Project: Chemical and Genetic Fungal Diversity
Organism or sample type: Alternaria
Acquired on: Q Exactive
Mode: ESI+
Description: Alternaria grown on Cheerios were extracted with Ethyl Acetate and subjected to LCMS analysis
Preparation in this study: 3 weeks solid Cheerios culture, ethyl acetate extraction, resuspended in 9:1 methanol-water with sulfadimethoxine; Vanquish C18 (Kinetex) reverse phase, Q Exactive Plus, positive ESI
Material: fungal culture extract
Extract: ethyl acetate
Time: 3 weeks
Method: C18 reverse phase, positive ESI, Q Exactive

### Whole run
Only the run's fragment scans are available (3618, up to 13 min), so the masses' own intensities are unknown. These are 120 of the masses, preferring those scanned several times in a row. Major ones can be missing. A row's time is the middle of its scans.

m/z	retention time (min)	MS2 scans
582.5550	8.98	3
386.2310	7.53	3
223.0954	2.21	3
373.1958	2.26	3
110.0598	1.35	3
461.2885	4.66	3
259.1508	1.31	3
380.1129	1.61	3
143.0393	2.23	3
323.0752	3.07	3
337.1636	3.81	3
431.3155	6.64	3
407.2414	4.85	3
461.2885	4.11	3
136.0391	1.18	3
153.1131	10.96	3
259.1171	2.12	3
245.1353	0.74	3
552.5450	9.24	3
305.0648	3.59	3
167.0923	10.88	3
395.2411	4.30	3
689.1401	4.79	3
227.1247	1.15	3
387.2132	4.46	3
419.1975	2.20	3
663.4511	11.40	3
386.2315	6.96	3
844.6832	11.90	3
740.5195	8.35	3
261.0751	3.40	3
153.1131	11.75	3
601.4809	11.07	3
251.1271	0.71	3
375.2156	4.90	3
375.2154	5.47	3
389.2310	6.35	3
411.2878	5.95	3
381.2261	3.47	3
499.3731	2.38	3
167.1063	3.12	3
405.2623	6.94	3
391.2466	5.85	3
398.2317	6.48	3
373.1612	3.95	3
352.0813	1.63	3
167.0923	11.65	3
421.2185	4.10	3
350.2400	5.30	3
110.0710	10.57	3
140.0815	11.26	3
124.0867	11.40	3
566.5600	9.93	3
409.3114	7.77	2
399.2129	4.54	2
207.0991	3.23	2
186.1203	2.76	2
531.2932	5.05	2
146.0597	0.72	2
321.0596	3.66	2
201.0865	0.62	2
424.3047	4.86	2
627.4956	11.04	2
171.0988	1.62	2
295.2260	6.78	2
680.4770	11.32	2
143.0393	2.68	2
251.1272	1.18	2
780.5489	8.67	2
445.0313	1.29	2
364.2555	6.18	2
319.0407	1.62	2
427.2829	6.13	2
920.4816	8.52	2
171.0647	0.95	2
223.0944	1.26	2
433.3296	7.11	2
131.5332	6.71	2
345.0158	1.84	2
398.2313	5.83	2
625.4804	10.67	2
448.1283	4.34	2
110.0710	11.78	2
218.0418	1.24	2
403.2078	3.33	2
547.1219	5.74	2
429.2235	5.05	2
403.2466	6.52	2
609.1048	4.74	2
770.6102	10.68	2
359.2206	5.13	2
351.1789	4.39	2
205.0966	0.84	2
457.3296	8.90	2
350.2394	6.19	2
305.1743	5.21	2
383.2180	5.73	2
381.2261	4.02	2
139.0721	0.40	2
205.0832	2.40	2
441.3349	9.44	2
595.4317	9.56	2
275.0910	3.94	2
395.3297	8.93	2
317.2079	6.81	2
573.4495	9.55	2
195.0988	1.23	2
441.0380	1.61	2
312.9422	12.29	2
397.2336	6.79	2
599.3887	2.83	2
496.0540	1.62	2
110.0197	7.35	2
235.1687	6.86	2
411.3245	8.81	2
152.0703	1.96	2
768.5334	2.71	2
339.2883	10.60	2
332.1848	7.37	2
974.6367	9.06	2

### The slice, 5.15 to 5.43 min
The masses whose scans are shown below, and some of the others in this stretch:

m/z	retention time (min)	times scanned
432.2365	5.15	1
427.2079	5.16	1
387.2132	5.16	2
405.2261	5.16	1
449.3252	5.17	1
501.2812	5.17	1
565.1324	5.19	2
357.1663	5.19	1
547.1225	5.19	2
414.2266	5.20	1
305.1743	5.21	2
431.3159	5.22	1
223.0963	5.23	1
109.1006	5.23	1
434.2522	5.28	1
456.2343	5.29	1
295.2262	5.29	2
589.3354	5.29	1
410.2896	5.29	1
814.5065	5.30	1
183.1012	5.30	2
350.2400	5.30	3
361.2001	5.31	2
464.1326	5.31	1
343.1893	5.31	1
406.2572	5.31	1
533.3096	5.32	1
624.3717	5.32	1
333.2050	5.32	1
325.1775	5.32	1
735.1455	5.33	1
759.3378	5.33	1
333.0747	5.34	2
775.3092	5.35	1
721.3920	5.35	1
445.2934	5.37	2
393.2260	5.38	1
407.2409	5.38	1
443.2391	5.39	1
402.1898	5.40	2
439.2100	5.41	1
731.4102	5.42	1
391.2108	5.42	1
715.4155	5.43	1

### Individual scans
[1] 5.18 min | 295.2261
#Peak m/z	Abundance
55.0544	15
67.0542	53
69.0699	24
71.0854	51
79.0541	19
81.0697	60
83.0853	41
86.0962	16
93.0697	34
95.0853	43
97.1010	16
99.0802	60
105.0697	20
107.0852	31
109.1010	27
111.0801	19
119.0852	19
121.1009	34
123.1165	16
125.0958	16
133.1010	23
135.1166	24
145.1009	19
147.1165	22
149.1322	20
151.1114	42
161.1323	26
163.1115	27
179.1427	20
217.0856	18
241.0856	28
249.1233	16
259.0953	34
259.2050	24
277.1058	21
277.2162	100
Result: Losses from the precursor: H2O to 277.2162, 2 H2O to 259.2050. By mass alone: 163.1115 C11H15O+, 161.1323 C12H17+, 151.1114 C10H15O+, 149.1322 C11H17+, 147.1165 C11H15+, 135.1166 C10H15+, 133.1010 C10H13+, 125.0958 C8H13O+, 123.1165 C9H15+, 119.0852 C9H11+, 111.0801 C7H11O+, 109.1010 C8H13+, 107.0852 C8H11+, 105.0697 C8H9+, 99.0802 C6H11O+, 97.1010 C7H13+, 95.0853 C7H11+, 93.0697 C7H9+, 86.0962 C5H12N+, 83.0853 C6H11+, 81.0697 C6H9+, 79.0541 C6H7+, 71.0854 C5H11+, 69.0699 C5H9+, 67.0542 C5H7+, 55.0544 C4H7+. Often a marker: 86.0962 (leucine or isoleucine immonium); isomers are possible.

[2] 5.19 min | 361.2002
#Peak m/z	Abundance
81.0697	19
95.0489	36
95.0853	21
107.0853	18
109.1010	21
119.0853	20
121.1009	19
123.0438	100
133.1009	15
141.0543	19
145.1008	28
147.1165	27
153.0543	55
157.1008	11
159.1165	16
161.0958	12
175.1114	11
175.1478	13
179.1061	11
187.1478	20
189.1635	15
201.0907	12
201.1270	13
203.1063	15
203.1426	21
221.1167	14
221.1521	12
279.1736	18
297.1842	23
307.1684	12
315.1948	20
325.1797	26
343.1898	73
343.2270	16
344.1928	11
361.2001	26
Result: Composition C21H29O5+; not identified further. Likely class: Prenol lipids.
Peak formulas, by exact mass:
81.0697 C6H9+
95.0489 C6H7O+
95.0853 C7H11+
107.0853 C8H11+
109.1010 C8H13+
119.0853 C9H11+
123.0438 C7H7O2+
133.1009 C10H13+
141.0543 C7H9O3+
145.1008 C11H13+
147.1165 C11H15+
153.0543 C8H9O3+
157.1008 C12H13+
159.1165 C12H15+
161.0958 C11H13O+
175.1114 C12H15O+
175.1478 C13H19+
179.1061 C11H15O2+
187.1478 C14H19+
189.1635 C14H21+
201.0907 C13H13O2+
201.1270 C14H17O+
203.1063 C13H15O2+
203.1426 C14H19O+
221.1167 C13H17O3+
221.1521 C14H21O2+
279.1736 C20H23O+
297.1842 C20H25O2+ (loss of CH2O2 + H2O)
307.1684 C21H23O2+ (loss of 3 H2O)
315.1948 C20H27O3+ (loss of CH2O2)
325.1797 C21H25O3+ (loss of 2 H2O)
343.1898 C21H27O4+ (loss of H2O)
361.2001 C21H29O5+ precursor

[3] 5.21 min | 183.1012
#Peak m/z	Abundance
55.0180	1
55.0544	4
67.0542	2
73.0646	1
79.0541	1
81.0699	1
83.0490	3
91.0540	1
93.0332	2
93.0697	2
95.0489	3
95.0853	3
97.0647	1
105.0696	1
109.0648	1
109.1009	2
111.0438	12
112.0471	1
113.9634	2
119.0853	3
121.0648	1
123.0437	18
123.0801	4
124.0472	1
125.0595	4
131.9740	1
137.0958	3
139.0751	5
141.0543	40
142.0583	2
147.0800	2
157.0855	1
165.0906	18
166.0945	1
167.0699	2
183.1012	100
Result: Composition C10H15O3+; not identified further. May be an in-source fragment.
Peak formulas, by exact mass:
55.0544 C4H7+
67.0542 C5H7+
83.0490 C5H7O+
93.0332 C6H5O+ (loss of C4H10O2)
93.0697 C7H9+ (loss of C3H6O3)
95.0489 C6H7O+ (loss of C4H8O2)
95.0853 C7H11+ (loss of C3H4O3)
109.1009 C8H13+ (loss of C2H2O3)
111.0438 C6H7O2+ (loss of C4H8O)
119.0853 C9H11+ (loss of CH2O2 + H2O)
123.0437 C7H7O2+ (loss of C3H8O)
123.0801 C8H11O+ (loss of C2H4O2)
125.0595 C7H9O2+ (loss of C3H6O)
137.0958 C9H13O+ (loss of CH2O2)
139.0751 C8H11O2+ (loss of C2H4O)
141.0543 C7H9O3+ (loss of C3H6)
147.0800 C10H11O+ (loss of 2 H2O)
165.0906 C10H13O2+ (loss of H2O)
167.0699 C9H11O3+ (loss of CH4)
183.1012 C10H15O3+ precursor

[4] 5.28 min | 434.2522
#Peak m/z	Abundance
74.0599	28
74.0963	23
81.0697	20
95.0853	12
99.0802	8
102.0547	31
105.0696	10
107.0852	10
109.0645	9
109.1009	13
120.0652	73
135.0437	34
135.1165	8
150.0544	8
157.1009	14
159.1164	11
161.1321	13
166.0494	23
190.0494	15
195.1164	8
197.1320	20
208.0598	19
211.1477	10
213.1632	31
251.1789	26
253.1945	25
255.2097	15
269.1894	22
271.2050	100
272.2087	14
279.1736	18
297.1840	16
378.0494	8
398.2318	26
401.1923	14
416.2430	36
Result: Likely formula C24H35NO6 ([M+H]+, ion C24H36NO6+).
Peak formulas, by exact mass:
74.0599 C3H8NO+
74.0963 C4H12N+
81.0697 C6H9+
95.0853 C7H11+
99.0802 C6H11O+
102.0547 C4H8NO2+
105.0696 C8H9+
107.0852 C8H11+
109.0645 C7H9O+
109.1009 C8H13+
120.0652 C4H10NO3+
135.0437 C8H7O2+
135.1165 C10H15+
150.0544 C8H8NO2+
157.1009 C12H13+
159.1164 C12H15+
161.1321 C12H17+
166.0494 C8H8NO3+
190.0494 C10H8NO3+
195.1164 C15H15+
197.1320 C15H17+
208.0598 C10H10NO4+
211.1477 C16H19+
213.1632 C16H21+
251.1789 C19H23+
253.1945 C19H25+
255.2097 C19H27+
269.1894 C19H25O+
271.2050 C19H27O+
297.1840 C20H25O2+
398.2318 C24H32NO4+ (loss of 2 H2O)
416.2430 C24H34NO5+ (loss of H2O)

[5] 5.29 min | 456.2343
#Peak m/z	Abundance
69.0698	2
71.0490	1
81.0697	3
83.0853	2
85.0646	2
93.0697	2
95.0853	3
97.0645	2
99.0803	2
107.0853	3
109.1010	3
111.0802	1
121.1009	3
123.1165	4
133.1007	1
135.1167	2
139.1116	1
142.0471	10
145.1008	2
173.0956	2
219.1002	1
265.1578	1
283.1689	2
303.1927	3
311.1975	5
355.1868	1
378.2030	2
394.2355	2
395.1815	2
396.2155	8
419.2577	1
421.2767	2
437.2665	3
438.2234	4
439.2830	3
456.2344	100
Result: Elutes with scan 4, and the two masses fit one molecule, C24H35NO6, as [M+H]+ there and [M+Na]+ here. So this ion is probably C24H35NNaO6+.
Peak formulas, by exact mass:
69.0698 C5H9+
71.0490 C4H7O+
81.0697 C6H9+
83.0853 C6H11+
85.0646 C5H9O+
93.0697 C7H9+
95.0853 C7H11+
97.0645 C6H9O+
99.0803 C6H11O+
107.0853 C8H11+
109.1010 C8H13+
111.0802 C7H11O+
123.1165 C9H15+
133.1007 C10H13+
135.1167 C10H15+
139.1116 C9H15O+
142.0471 C4H9NNaO3+
145.1008 C11H13+
173.0956 C12H13O+
219.1002 C13H15O3+
265.1578 C19H21O+
283.1689 C19H23O2+
303.1927 C17H28NaO3+
311.1975 C19H28NaO2+
355.1868 C20H28NaO4+
378.2030 C22H29NNaO3+ (loss of C2H6O3)
394.2355 C23H33NNaO3+ (loss of CH2O3)
395.1815 C22H28NaO5+ (loss of C2H7NO)
396.2155 C24H30NO4+
438.2234 C24H33NNaO5+ (loss of H2O)
456.2344 C24H35NNaO6+ precursor

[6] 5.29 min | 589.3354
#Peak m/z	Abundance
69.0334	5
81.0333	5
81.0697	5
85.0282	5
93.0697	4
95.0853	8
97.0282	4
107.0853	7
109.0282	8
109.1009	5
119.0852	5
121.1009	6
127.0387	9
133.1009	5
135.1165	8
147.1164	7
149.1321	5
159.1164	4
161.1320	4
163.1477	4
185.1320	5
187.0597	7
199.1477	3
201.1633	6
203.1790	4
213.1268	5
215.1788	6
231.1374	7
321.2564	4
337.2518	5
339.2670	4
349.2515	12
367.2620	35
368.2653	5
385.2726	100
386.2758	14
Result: Likely formula C33H48O9 ([M+H]+, ion C33H49O9+).
Peak formulas, by exact mass:
69.0334 C4H5O+
81.0333 C5H5O+
81.0697 C6H9+
85.0282 C4H5O2+
93.0697 C7H9+
95.0853 C7H11+
107.0853 C8H11+
109.0282 C6H5O2+
109.1009 C8H13+
119.0852 C9H11+
127.0387 C6H7O3+
133.1009 C10H13+
135.1165 C10H15+
147.1164 C11H15+
149.1321 C11H17+
161.1320 C12H17+
163.1477 C12H19+
185.1320 C14H17+
187.0597 C8H11O5+
201.1633 C15H21+
213.1268 C15H17O+
215.1788 C16H23+
231.1374 C15H19O2+
337.2518 C24H33O+
339.2670 C24H35O+
349.2515 C25H33O+
367.2620 C25H35O2+
385.2726 C25H37O3+

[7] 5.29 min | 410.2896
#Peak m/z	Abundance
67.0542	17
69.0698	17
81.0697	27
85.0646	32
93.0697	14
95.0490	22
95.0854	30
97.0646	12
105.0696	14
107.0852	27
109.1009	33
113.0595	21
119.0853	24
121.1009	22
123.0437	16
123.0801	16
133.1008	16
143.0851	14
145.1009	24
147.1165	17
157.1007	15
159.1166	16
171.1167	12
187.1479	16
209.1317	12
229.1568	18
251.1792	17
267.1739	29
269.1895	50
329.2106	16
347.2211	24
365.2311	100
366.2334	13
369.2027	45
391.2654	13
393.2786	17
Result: Likely formula C23H36O5 ([M+NH4]+, ion C23H40NO5+).
Peak formulas, by exact mass:
67.0542 C5H7+
69.0698 C5H9+
81.0697 C6H9+
85.0646 C5H9O+
93.0697 C7H9+
95.0490 C6H7O+
95.0854 C7H11+
97.0646 C6H9O+
105.0696 C8H9+
107.0852 C8H11+
109.1009 C8H13+
113.0595 C6H9O2+
119.0853 C9H11+
123.0437 C7H7O2+
123.0801 C8H11O+
133.1008 C10H13+
143.0851 C11H11+
145.1009 C11H13+
147.1165 C11H15+
157.1007 C12H13+
159.1166 C12H15+
171.1167 C13H15+
187.1479 C14H19+
209.1317 C16H17+
329.2106 C21H29O3+
347.2211 C21H31O4+
365.2311 C21H33O5+ (loss of C2H7N)

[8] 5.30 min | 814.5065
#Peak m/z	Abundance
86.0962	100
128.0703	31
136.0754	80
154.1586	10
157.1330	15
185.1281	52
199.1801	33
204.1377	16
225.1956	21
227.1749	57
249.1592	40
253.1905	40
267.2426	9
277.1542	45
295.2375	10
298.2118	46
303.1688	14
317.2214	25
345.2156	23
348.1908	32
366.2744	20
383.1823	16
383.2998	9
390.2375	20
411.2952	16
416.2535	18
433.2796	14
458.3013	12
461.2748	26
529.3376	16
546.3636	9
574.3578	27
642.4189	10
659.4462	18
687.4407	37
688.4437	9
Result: By mass alone: 157.1330 C8H17N2O+, 154.1586 C10H20N+, 136.0754 C8H10NO+, 128.0703 C6H10NO2+, 86.0962 C5H12N+. Often a marker: 136.0754 (tyrosine immonium), 86.0962 (leucine or isoleucine immonium); isomers are possible.

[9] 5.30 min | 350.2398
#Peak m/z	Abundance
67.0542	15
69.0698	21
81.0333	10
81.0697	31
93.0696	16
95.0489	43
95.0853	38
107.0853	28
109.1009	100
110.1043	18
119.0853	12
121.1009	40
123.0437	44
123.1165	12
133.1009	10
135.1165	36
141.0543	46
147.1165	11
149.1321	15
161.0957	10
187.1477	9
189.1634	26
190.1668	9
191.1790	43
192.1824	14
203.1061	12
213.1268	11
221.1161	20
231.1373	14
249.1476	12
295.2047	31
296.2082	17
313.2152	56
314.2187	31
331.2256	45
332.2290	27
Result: Likely formula C21H32O4 ([M+H]+, ion C21H33O4+). What was isolated is the M+1 isotope of that ion.

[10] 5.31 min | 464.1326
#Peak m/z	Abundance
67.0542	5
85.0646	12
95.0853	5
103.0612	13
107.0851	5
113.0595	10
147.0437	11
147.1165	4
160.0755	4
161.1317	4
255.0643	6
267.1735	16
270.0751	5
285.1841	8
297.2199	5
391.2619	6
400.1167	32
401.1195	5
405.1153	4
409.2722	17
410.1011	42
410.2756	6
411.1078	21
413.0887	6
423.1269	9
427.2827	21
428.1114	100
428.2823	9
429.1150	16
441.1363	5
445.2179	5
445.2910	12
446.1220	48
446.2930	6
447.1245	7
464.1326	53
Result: Likely formula C25H21NO8 ([M+H]+, ion C25H22NO8+).
Peak formulas, by exact mass:
67.0542 C5H7+
85.0646 C5H9O+
95.0853 C7H11+
107.0851 C8H11+
113.0595 C6H9O2+
147.0437 C9H7O2+
147.1165 C11H15+
160.0755 C10H10NO+
255.0643 C15H11O4+
270.0751 C15H12NO4+
400.1167 C24H18NO5+ (loss of CH2O2 + H2O)
410.1011 C25H16NO5+ (loss of 3 H2O)
411.1078 C22H19O8+ (loss of C3H3N)
428.1114 C25H18NO6+ (loss of 2 H2O)
446.1220 C25H20NO7+ (loss of H2O)
464.1326 C25H22NO8+ precursor
Structure candidates for C25H21NO8 [M+H]+, most likely first:
Cc1cc2cc3c(c(O)c2c(=O)[nH]1)-c1c(c(O)c2oc4c(c(=O)c2c1O)C(O)CCC4O)CC3 (in silico) (0.05)
COc1c2c(c(O)c3c(=O)c4c(oc13)C(O)CCC4O)-c1c(cc3cc[nH]c(=O)c3c1O)CC2 (in silico) (0.05)
not listed (0.90)

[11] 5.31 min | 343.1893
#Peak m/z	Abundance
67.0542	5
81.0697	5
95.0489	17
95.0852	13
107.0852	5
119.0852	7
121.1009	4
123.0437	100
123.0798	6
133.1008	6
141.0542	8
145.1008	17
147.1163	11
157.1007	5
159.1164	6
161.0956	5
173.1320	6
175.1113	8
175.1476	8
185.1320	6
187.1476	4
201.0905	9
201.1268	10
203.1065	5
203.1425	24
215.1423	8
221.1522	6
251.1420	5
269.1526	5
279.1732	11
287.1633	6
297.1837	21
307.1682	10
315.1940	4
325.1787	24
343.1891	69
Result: Composition C21H27O4+; not identified further. Likely class: Prenol lipids.
Peak formulas, by exact mass:
67.0542 C5H7+
81.0697 C6H9+
95.0489 C6H7O+
95.0852 C7H11+
107.0852 C8H11+
119.0852 C9H11+
123.0437 C7H7O2+
123.0798 C8H11O+
133.1008 C10H13+
141.0542 C7H9O3+
145.1008 C11H13+
147.1163 C11H15+
157.1007 C12H13+
159.1164 C12H15+
161.0956 C11H13O+
173.1320 C13H17+
175.1113 C12H15O+
175.1476 C13H19+
185.1320 C14H17+
201.0905 C13H13O2+
201.1268 C14H17O+
203.1065 C13H15O2+
203.1425 C14H19O+
215.1423 C15H19O+
221.1522 C14H21O2+
251.1420 C18H19O+ (loss of C3H8O3)
269.1526 C18H21O2+ (loss of C3H6O2)
279.1732 C20H23O+ (loss of CH2O2 + H2O)
287.1633 C18H23O3+ (loss of C3H4O)
297.1837 C20H25O2+ (loss of CH2O2)
307.1682 C21H23O2+ (loss of 2 H2O)
315.1940 C20H27O3+ (loss of CO)
325.1787 C21H25O3+ (loss of H2O)
343.1891 C21H27O4+ precursor

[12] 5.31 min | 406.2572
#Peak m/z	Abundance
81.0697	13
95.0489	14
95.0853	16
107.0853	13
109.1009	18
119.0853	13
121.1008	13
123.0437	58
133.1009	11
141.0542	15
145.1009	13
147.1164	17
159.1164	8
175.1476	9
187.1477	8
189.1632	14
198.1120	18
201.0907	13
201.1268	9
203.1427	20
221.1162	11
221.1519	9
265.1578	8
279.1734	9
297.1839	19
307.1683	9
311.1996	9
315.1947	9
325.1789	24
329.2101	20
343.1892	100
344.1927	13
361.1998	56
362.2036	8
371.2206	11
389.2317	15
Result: Composition C23H36NO5+; not identified further. Likely class: Prenol lipids.
Peak formulas, by exact mass:
81.0697 C6H9+
95.0489 C6H7O+
95.0853 C7H11+
107.0853 C8H11+
109.1009 C8H13+
119.0853 C9H11+
123.0437 C7H7O2+
133.1009 C10H13+
141.0542 C7H9O3+
145.1009 C11H13+
147.1164 C11H15+
159.1164 C12H15+
175.1476 C13H19+
187.1477 C14H19+
189.1632 C14H21+
198.1120 C10H16NO3+
201.0907 C13H13O2+
201.1268 C14H17O+
203.1427 C14H19O+
221.1162 C13H17O3+
279.1734 C20H23O+
297.1839 C20H25O2+
307.1683 C21H23O2+
311.1996 C21H27O2+
315.1947 C20H27O3+ (loss of C3H9NO2)
325.1789 C21H25O3+
329.2101 C21H29O3+ (loss of C2H7NO2)
343.1892 C21H27O4+
361.1998 C21H29O5+ (loss of C2H7N)
371.2206 C23H31O4+ (loss of H2O + NH3)
389.2317 C23H33O5+ (loss of NH3)

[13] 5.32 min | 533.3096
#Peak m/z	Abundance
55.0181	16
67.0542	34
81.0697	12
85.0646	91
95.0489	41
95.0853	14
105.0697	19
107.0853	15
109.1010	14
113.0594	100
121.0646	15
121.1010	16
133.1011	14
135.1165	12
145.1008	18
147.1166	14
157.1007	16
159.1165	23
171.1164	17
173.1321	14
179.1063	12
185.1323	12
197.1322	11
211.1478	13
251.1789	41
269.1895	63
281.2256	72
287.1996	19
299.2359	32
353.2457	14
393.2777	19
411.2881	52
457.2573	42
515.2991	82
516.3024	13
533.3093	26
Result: Composition C30H45O8+; not identified further.
Peak formulas, by exact mass:
55.0181 C3H3O+
67.0542 C5H7+
81.0697 C6H9+
85.0646 C5H9O+
95.0489 C6H7O+
95.0853 C7H11+
105.0697 C8H9+
107.0853 C8H11+
109.1010 C8H13+
113.0594 C6H9O2+
121.0646 C8H9O+
133.1011 C10H13+
135.1165 C10H15+
145.1008 C11H13+
147.1166 C11H15+
157.1007 C12H13+
159.1165 C12H15+
171.1164 C13H15+
173.1321 C13H17+
179.1063 C11H15O2+
185.1323 C14H17+
197.1322 C15H17+
211.1478 C16H19+
251.1789 C19H23+
269.1895 C19H25O+
281.2256 C21H29+
287.1996 C19H27O2+
299.2359 C21H31O+
353.2457 C24H33O2+
393.2777 C27H37O2+
411.2881 C27H39O3+
457.2573 C27H37O6+ (loss of C3H8O2)
515.2991 C30H43O7+ (loss of H2O)
533.3093 C30H45O8+ precursor

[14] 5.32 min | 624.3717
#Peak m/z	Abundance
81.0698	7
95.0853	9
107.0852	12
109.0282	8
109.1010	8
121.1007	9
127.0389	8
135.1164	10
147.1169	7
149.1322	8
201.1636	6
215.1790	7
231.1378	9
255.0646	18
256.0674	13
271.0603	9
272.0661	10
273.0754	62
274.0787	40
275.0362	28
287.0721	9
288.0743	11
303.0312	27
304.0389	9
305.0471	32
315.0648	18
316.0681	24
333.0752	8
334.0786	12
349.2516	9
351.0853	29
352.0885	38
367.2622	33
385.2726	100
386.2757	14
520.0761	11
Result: By mass alone: 149.1322 C11H17+, 147.1169 C11H15+, 135.1164 C10H15+, 127.0389 C6H7O3+, 109.1010 C8H13+, 109.0282 C6H5O2+, 107.0852 C8H11+, 95.0853 C7H11+, 81.0698 C6H9+.

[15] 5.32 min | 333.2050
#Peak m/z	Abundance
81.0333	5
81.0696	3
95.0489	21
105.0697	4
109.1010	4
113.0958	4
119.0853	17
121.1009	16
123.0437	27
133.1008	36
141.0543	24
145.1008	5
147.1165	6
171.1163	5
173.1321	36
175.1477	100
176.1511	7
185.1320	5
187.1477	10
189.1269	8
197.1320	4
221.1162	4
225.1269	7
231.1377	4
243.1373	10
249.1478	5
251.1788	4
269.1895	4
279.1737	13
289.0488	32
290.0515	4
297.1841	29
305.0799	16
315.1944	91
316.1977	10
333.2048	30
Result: Composition C20H29O4+; not identified further.
Peak formulas, by exact mass:
81.0333 C5H5O+
95.0489 C6H7O+
109.1010 C8H13+
113.0958 C7H13O+
119.0853 C9H11+
123.0437 C7H7O2+
133.1008 C10H13+
141.0543 C7H9O3+
145.1008 C11H13+
147.1165 C11H15+
171.1163 C13H15+
173.1321 C13H17+
175.1477 C13H19+
185.1320 C14H17+
187.1477 C14H19+
189.1269 C13H17O+
231.1377 C15H19O2+
243.1373 C16H19O2+ (loss of C4H10O2)
249.1478 C15H21O3+ (loss of C5H8O)
251.1788 C19H23+
279.1737 C20H23O+ (loss of 3 H2O)
297.1841 C20H25O2+ (loss of 2 H2O)
315.1944 C20H27O3+ (loss of H2O)
333.2048 C20H29O4+ precursor

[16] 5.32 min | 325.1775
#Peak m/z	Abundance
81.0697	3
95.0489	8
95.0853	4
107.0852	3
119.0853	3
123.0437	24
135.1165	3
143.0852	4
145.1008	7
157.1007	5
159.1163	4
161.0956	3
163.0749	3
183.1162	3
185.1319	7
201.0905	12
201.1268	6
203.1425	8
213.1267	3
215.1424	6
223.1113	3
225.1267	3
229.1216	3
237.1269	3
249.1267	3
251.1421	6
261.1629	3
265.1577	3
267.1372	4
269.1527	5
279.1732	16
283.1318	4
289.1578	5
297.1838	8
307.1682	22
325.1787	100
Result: Composition C21H25O3+; not identified further.
Peak formulas, by exact mass:
81.0697 C6H9+
95.0489 C6H7O+
95.0853 C7H11+
107.0852 C8H11+
119.0853 C9H11+
123.0437 C7H7O2+
135.1165 C10H15+
143.0852 C11H11+
145.1008 C11H13+
157.1007 C12H13+
159.1163 C12H15+
161.0956 C11H13O+
163.0749 C10H11O2+
183.1162 C14H15+
185.1319 C14H17+
201.0905 C13H13O2+
201.1268 C14H17O+
203.1425 C14H19O+
213.1267 C15H17O+
215.1424 C15H19O+
223.1113 C16H15O+
225.1267 C16H17O+
229.1216 C15H17O2+ (loss of C6H8O)
237.1269 C17H17O+ (loss of C4H8O2)
249.1267 C18H17O+ (loss of C3H8O2)
251.1421 C18H19O+ (loss of C3H6O2)
261.1629 C20H21+ (loss of CH2O2 + H2O)
265.1577 C19H21O+ (loss of C2H4O2)
267.1372 C18H19O2+ (loss of C3H6O)
269.1527 C18H21O2+ (loss of C3H4O)
279.1732 C20H23O+ (loss of CH2O2)
283.1318 C18H19O3+ (loss of C3H6)
289.1578 C21H21O+ (loss of 2 H2O)
297.1838 C20H25O2+ (loss of CO)
307.1682 C21H23O2+ (loss of H2O)
325.1787 C21H25O3+ precursor

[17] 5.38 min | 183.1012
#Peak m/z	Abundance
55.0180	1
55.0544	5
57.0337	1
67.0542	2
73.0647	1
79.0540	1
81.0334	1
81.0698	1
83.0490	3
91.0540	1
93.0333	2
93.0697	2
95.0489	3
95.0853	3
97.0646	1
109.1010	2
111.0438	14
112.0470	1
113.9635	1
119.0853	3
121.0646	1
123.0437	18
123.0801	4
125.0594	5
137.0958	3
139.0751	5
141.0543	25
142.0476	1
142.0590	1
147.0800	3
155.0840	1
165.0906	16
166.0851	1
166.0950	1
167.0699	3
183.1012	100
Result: Likely formula C10H14O3 ([M+H]+, ion C10H15O3+).
Peak formulas, by exact mass:
55.0180 C3H3O+
55.0544 C4H7+
67.0542 C5H7+
79.0540 C6H7+
83.0490 C5H7O+
91.0540 C7H7+ (loss of C3H8O3)
93.0333 C6H5O+ (loss of C4H10O2)
93.0697 C7H9+ (loss of C3H6O3)
95.0489 C6H7O+ (loss of C4H8O2)
95.0853 C7H11+ (loss of C3H4O3)
97.0646 C6H9O+ (loss of C4H6O2)
109.1010 C8H13+ (loss of C2H2O3)
111.0438 C6H7O2+ (loss of C4H8O)
119.0853 C9H11+ (loss of CH2O2 + H2O)
123.0437 C7H7O2+ (loss of C3H8O)
123.0801 C8H11O+ (loss of C2H4O2)
125.0594 C7H9O2+ (loss of C3H6O)
137.0958 C9H13O+ (loss of CH2O2)
139.0751 C8H11O2+ (loss of C2H4O)
141.0543 C7H9O3+ (loss of C3H6)
147.0800 C10H11O+ (loss of 2 H2O)
165.0906 C10H13O2+ (loss of H2O)
167.0699 C9H11O3+ (loss of CH4)
183.1012 C10H15O3+ precursor

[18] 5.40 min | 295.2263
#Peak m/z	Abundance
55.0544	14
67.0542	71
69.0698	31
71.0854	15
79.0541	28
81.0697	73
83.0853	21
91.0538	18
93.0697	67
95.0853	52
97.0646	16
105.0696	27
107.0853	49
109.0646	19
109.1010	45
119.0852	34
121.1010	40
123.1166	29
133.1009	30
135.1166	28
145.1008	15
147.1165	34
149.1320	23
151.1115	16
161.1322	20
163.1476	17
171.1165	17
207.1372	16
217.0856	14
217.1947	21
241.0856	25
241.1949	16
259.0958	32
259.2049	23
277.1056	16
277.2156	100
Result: Composition C18H31O3+; not identified further.
Peak formulas, by exact mass:
55.0544 C4H7+
67.0542 C5H7+
69.0698 C5H9+
71.0854 C5H11+
79.0541 C6H7+
81.0697 C6H9+
83.0853 C6H11+
91.0538 C7H7+
93.0697 C7H9+
95.0853 C7H11+
97.0646 C6H9O+
105.0696 C8H9+
107.0853 C8H11+
109.0646 C7H9O+
109.1010 C8H13+
119.0852 C9H11+
123.1166 C9H15+
133.1009 C10H13+
135.1166 C10H15+
145.1008 C11H13+
147.1165 C11H15+
149.1320 C11H17+
151.1115 C10H15O+
161.1322 C12H17+
163.1476 C12H19+
207.1372 C13H19O2+ (loss of C5H12O)
217.1947 C16H25+ (loss of C2H6O3)
241.1949 C18H25+ (loss of 3 H2O)
259.2049 C18H27O+ (loss of 2 H2O)
277.2156 C18H29O2+ (loss of H2O)

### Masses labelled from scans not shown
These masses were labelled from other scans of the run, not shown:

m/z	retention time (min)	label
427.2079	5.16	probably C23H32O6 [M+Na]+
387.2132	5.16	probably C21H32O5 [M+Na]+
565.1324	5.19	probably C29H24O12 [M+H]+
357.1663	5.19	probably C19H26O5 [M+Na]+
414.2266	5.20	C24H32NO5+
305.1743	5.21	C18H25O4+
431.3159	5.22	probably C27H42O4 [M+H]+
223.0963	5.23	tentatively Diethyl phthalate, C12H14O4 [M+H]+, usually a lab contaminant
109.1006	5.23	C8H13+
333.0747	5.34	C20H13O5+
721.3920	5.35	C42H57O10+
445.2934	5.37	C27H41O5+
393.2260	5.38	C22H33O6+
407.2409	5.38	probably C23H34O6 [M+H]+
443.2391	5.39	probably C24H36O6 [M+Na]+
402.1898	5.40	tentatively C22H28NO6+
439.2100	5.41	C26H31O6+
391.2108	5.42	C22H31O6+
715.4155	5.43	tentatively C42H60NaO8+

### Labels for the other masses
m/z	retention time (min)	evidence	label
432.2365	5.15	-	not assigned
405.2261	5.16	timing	probably [M+H]+ of the molecule that gives 427.2079 (C23H32O6)
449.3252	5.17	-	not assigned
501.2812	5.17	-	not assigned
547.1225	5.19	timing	probably [M+H-H2O]+ of the molecule that gives 565.1324 (C29H24O12)
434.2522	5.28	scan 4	probably C24H35NO6 [M+H]+
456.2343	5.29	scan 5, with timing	probably [M+Na]+ of the molecule that gives 434.2522 (C24H35NO6)
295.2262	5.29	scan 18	C18H31O3+
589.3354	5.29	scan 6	probably C33H48O9 [M+H]+
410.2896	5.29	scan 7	probably C23H36O5 [M+NH4]+
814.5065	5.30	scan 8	not assigned
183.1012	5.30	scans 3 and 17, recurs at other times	probably C10H14O3 [M+H]+ (perhaps background, or a peak's tail)
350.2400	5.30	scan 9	perhaps an isotope peak of C21H33O4+
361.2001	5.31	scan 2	C21H29O5+
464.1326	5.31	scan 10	probably C25H21NO8 [M+H]+
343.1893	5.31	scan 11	C21H27O4+
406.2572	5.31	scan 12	C23H36NO5+
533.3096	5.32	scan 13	C30H45O8+
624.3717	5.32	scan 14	not assigned
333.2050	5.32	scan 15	C20H29O4+
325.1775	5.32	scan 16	C21H25O3+
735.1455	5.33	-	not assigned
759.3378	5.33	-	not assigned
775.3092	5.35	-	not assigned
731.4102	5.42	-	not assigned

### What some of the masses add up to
- At 5.16 min, 2 masses probably come from one molecule, C23H32O6: 427.2079 [M+Na]+ and 405.2261 [M+H]+.
- At 5.19 min, 2 masses probably come from one molecule, C29H24O12: 565.1324 [M+H]+ and 547.1225 [M+H-H2O]+.
- At 5.28 min, 2 masses probably come from one molecule, C24H35NO6: 434.2522 [M+H]+ and 456.2343 [M+Na]+.